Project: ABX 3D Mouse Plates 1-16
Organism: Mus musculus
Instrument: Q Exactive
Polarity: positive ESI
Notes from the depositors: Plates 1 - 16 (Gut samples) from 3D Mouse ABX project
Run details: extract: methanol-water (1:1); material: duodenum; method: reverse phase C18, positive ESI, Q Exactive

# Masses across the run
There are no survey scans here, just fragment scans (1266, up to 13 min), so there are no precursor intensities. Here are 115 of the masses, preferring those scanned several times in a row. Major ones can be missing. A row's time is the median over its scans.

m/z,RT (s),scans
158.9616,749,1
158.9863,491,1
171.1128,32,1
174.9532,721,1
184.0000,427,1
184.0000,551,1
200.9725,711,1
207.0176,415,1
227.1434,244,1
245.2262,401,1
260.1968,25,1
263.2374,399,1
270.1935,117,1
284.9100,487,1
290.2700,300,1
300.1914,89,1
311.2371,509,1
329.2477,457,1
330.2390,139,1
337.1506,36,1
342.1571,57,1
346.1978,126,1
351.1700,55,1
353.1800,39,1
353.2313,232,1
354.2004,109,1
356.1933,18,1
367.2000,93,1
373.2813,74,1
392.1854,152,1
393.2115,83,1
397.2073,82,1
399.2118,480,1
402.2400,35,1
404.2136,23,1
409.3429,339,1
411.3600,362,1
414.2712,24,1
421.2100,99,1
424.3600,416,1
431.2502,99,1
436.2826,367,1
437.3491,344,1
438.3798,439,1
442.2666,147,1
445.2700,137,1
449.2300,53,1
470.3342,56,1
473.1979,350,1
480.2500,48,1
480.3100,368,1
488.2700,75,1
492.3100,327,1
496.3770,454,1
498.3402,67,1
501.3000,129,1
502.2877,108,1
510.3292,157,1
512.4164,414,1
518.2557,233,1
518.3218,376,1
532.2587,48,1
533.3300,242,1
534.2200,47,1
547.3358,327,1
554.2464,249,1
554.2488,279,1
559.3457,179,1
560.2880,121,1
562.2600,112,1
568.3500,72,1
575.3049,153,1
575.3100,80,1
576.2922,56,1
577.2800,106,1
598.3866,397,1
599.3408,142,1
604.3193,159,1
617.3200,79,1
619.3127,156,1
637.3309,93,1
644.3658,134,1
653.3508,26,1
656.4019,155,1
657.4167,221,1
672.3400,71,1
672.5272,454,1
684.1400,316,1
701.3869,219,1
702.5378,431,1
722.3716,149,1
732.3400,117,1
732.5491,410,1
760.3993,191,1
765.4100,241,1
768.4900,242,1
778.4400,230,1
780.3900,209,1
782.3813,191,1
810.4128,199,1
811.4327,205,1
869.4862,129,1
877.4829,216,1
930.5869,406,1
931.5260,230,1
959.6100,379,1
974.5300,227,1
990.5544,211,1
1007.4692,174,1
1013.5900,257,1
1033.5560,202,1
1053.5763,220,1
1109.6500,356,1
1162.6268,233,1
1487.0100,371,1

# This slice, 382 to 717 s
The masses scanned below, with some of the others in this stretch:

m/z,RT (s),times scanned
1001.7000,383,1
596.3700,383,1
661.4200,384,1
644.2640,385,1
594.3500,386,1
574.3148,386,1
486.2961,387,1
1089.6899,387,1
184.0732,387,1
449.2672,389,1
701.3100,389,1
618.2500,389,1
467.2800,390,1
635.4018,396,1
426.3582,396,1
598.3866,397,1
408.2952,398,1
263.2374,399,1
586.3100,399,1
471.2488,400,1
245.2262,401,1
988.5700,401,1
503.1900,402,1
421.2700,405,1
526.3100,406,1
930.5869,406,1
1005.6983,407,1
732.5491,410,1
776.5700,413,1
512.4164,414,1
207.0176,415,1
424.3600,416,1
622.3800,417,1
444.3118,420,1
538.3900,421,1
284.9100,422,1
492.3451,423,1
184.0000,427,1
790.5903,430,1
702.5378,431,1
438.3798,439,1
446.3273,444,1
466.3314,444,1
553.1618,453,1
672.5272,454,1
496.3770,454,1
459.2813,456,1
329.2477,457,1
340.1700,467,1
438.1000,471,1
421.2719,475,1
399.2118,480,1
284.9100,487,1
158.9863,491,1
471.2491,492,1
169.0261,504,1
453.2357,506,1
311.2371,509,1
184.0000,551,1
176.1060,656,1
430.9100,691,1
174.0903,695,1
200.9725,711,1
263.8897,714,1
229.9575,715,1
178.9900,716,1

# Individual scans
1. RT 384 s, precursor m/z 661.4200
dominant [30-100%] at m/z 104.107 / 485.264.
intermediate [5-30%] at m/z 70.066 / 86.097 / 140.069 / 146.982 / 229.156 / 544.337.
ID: Small ions: 104.107 C5H14NO+, 86.097 C5H12N+, 70.066 C4H8N+. Commonly read as 104.107 (choline), 86.097 (leucine or isoleucine immonium), though other structures fit. Formula: undetermined. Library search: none.

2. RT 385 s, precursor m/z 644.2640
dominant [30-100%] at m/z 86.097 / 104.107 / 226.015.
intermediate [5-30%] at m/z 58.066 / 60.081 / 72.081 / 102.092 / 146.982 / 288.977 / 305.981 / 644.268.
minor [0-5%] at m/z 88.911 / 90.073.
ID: Small ions: 104.107 C5H14NO+, 102.092 C5H12NO+, 86.097 C5H12N+, 72.081 C4H10N+, 60.081 C3H10N+. Commonly read as 104.107 (choline), 86.097 (leucine or isoleucine immonium), though other structures fit. Formula: undetermined. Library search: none.

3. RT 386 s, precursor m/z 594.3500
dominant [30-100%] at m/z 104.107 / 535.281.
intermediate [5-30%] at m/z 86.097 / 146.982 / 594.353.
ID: Tentatively the lipid LPC 22:4 (C30H54NO7P, [M+Na]+).

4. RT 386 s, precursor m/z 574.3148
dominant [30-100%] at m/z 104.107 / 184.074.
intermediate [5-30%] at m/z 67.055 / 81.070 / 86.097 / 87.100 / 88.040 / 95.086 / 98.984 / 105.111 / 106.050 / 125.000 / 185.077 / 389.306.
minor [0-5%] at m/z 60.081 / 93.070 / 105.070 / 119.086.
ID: Probably LPS 22:4, C28H48NO9P, as [M+H]+.

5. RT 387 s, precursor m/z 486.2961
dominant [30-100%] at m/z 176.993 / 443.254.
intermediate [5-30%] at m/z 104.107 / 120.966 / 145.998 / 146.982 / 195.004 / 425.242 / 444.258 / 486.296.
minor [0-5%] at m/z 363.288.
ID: Assigned product ions: 443.254 C21H41NaO6P+, 176.993 C3H7NaO5P+. Probably LPE O-18:2, C23H46NO6P, as [M+Na]+.

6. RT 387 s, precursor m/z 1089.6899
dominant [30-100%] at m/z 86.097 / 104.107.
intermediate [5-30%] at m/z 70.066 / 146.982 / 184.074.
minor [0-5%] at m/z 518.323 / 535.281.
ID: Tentatively the lipid LPC 19:2 (C27H52NO7P, [2M+Na]+). This ion alone may not settle the call.

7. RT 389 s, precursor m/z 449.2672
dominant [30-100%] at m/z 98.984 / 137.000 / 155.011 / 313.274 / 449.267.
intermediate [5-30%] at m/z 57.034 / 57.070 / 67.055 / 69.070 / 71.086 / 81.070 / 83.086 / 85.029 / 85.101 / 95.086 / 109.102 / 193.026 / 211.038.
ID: Best ion formula, uncertain: C22H42O7P+. This ion alone may not settle the call.

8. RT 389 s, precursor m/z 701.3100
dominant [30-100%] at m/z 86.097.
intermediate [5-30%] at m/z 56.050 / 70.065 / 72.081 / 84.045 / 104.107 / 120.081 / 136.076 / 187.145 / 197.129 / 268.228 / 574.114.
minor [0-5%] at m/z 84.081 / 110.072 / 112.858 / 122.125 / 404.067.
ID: Small ions: 120.081 C8H10N+, 86.097 C5H12N+, 84.045 C4H6NO+, 72.081 C4H10N+, 70.065 C4H8N+. Commonly read as 120.081 (phenylalanine immonium), 86.097 (leucine or isoleucine immonium), 84.045 (glutamate or glutamine fragment), though other structures fit. Formula candidates: C43H40F3N4O2+ 0.45. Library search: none.

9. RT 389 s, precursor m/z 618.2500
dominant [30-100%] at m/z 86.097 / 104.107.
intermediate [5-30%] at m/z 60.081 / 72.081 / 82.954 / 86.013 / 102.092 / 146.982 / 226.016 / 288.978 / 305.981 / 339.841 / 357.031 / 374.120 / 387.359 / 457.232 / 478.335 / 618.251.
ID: Small ions: 104.107 C5H14NO+, 102.092 C5H12NO+, 86.097 C5H12N+, 72.081 C4H10N+, 60.081 C3H10N+. Commonly read as 104.107 (choline), 86.097 (leucine or isoleucine immonium), though other structures fit. Formula candidates: C22H46NNaO15P+ 0.17. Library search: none.

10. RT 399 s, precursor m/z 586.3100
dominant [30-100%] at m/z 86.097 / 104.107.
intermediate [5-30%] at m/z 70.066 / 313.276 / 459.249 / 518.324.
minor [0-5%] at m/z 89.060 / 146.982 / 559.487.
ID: Small ions: 104.107 C5H14NO+, 86.097 C5H12N+, 70.066 C4H8N+. Commonly read as 104.107 (choline), 86.097 (leucine or isoleucine immonium), though other structures fit. Formula: undetermined. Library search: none.

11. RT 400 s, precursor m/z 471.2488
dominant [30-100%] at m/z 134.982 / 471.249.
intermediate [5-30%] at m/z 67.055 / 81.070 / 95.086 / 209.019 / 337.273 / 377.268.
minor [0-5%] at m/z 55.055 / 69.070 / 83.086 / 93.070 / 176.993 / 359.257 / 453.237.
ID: Fragments: 377.268 C21H38NaO4+, 134.982 CH5NaO4P+. [M+Na]+ of C22H41O7P; a weak lead is CCCCCC=CCC=CCCCCCCCC(=O)OCC(O)COP(=O)(O)OC or something close to it.

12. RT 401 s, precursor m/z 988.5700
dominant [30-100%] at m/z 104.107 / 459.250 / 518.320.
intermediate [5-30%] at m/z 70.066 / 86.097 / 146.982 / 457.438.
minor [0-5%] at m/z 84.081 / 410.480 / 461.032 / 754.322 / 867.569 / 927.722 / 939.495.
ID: Small ions: 104.107 C5H14NO+, 86.097 C5H12N+, 70.066 C4H8N+. Commonly read as 104.107 (choline), 86.097 (leucine or isoleucine immonium), though other structures fit. Formula: undetermined. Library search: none.

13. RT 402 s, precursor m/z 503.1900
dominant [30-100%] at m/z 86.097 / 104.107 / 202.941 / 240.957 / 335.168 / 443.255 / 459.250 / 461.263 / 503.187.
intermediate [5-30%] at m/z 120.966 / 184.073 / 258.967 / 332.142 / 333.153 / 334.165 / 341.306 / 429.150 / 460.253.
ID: Small ions: 104.107 C5H14NO+, 86.097 C5H12N+. Commonly read as 104.107 (choline), though other structures fit. Formula: undetermined. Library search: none.

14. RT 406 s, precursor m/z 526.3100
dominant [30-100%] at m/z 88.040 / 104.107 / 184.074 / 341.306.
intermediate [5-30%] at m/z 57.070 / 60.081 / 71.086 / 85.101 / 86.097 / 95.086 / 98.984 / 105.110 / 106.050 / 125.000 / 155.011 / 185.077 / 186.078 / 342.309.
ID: Small ions: 106.050 C3H8NO3+, 104.107 C5H14NO+, 88.040 C3H6NO2+, 86.097 C5H12N+, 57.070 C4H9+. Commonly read as 104.107 (choline), though other structures fit. Formula: undetermined. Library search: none.

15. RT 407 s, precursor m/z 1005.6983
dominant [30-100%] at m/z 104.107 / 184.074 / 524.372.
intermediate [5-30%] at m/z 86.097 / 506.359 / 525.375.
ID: Small ions: 104.107 C5H14NO+, 86.097 C5H12N+. Commonly read as 104.107 (choline), though other structures fit. Formula: undetermined. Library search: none.

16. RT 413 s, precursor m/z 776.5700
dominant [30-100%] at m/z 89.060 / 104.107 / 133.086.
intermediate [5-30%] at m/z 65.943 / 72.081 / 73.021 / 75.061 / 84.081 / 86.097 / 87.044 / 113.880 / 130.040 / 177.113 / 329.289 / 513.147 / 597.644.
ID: Fragment formulas: 133.086 C6H13O3+, 89.060 C4H9O2+, 87.044 C4H7O2+. Best ion formula, uncertain: C38H82NO14+.

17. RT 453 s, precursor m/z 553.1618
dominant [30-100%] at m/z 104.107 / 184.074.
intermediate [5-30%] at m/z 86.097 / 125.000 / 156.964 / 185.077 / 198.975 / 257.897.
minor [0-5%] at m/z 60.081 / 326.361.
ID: Small ions: 104.107 C5H14NO+, 86.097 C5H12N+. Commonly read as 104.107 (choline), though other structures fit. Formula: undetermined. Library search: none.

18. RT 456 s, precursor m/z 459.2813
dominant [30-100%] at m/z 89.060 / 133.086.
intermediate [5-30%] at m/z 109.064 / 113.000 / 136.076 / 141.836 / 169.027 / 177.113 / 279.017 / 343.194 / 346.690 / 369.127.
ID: Likely decaethylene glycol, OCCOCCOCCOCCOCCOCCOCCOCCOCCOCCO (C20H42O11, [M+H]+). A better scan would help confirm this.
Chance of each structure for C20H42O11 [M+H]+: decaethylene glycol, OCCOCCOCCOCCOCCOCCOCCOCCOCCOCCO 74% | none of these 26%

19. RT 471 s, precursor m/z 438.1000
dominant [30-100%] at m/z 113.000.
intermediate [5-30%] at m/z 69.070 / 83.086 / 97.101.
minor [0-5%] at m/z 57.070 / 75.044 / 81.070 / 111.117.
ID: Small ions: 97.101 C7H13+, 83.086 C6H11+, 69.070 C5H9+. Formula: undetermined. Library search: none.

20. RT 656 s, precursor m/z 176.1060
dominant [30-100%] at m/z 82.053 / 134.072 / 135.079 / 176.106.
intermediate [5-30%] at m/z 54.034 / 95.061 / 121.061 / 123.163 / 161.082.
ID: Small ions: 161.082 C8H9N4+, 134.072 C7H8N3+, 54.034 C3H4N+. Formula: undetermined. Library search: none.

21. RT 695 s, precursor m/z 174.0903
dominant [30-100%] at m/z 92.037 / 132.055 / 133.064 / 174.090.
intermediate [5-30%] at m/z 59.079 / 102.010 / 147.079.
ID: Mass differences fit HCN to 147.079. Small ions: 132.055 C7H6N3+. Formula: undetermined. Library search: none.

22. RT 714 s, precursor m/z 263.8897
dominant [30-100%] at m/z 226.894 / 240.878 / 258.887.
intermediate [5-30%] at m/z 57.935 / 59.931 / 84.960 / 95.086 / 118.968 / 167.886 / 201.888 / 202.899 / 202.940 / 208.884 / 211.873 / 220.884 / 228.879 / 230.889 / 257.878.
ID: Reads as inorganic or metal-containing ion.

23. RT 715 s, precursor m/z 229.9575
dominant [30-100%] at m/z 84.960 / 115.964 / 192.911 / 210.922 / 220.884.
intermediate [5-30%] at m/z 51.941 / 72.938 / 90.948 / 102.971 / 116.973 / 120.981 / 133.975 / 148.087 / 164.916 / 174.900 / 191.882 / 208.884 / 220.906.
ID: Reads as inorganic or metal-containing ion.

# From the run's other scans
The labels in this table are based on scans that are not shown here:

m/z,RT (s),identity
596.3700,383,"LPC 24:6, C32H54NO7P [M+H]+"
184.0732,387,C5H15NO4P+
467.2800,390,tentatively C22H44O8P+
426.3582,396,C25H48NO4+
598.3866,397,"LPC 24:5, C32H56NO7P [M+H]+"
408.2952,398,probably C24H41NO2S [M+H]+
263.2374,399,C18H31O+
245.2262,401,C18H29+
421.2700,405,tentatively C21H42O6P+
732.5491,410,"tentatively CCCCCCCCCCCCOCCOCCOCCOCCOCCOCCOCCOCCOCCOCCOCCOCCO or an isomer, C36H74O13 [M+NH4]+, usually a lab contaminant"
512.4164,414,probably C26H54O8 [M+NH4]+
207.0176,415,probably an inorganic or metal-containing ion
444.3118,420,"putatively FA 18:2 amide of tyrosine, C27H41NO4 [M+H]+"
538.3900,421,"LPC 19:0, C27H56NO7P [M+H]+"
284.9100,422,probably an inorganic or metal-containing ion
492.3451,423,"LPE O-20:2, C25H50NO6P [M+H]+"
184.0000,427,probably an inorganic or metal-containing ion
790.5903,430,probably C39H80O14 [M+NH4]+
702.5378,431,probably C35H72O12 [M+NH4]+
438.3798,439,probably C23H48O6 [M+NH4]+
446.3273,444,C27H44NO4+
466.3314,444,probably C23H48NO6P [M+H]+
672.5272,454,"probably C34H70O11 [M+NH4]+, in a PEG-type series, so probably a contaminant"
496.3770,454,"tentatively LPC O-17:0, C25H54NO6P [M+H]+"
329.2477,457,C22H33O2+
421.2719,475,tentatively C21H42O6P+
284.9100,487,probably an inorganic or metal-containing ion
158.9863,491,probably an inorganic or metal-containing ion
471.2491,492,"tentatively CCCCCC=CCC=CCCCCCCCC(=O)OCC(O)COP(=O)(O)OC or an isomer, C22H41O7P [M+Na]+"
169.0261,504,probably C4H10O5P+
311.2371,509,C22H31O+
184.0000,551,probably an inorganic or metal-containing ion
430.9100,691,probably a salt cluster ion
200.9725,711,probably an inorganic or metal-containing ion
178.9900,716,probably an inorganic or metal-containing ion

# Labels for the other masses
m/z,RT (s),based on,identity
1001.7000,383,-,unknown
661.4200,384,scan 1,unknown
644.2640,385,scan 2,unknown
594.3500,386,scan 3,"tentatively LPC 22:4, C30H54NO7P [M+Na]+"
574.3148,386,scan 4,"likely LPS 22:4, C28H48NO9P [M+H]+"
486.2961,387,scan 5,"likely LPE O-18:2, C23H46NO6P [M+Na]+"
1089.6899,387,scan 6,"tentatively LPC 19:2, C27H52NO7P [2M+Na]+"
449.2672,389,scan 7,tentatively C22H42O7P+
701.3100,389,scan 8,unknown
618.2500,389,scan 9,unknown
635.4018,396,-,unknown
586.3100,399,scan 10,unknown
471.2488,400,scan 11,"tentatively CCCCCC=CCC=CCCCCCCCC(=O)OCC(O)COP(=O)(O)OC or an isomer, C22H41O7P [M+Na]+"
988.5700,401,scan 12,unknown
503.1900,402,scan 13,unknown
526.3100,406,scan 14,unknown
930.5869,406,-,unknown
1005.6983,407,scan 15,unknown
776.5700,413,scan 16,tentatively C38H82NO14+
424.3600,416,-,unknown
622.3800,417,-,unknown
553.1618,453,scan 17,unknown
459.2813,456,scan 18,"likely decaethylene glycol, C20H42O11 [M+H]+, usually a lab contaminant"
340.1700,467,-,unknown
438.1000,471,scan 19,unknown
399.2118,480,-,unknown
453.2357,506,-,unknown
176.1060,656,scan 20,unknown
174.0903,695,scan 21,unknown
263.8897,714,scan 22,probably an inorganic or metal-containing ion
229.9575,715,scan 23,probably an inorganic or metal-containing ion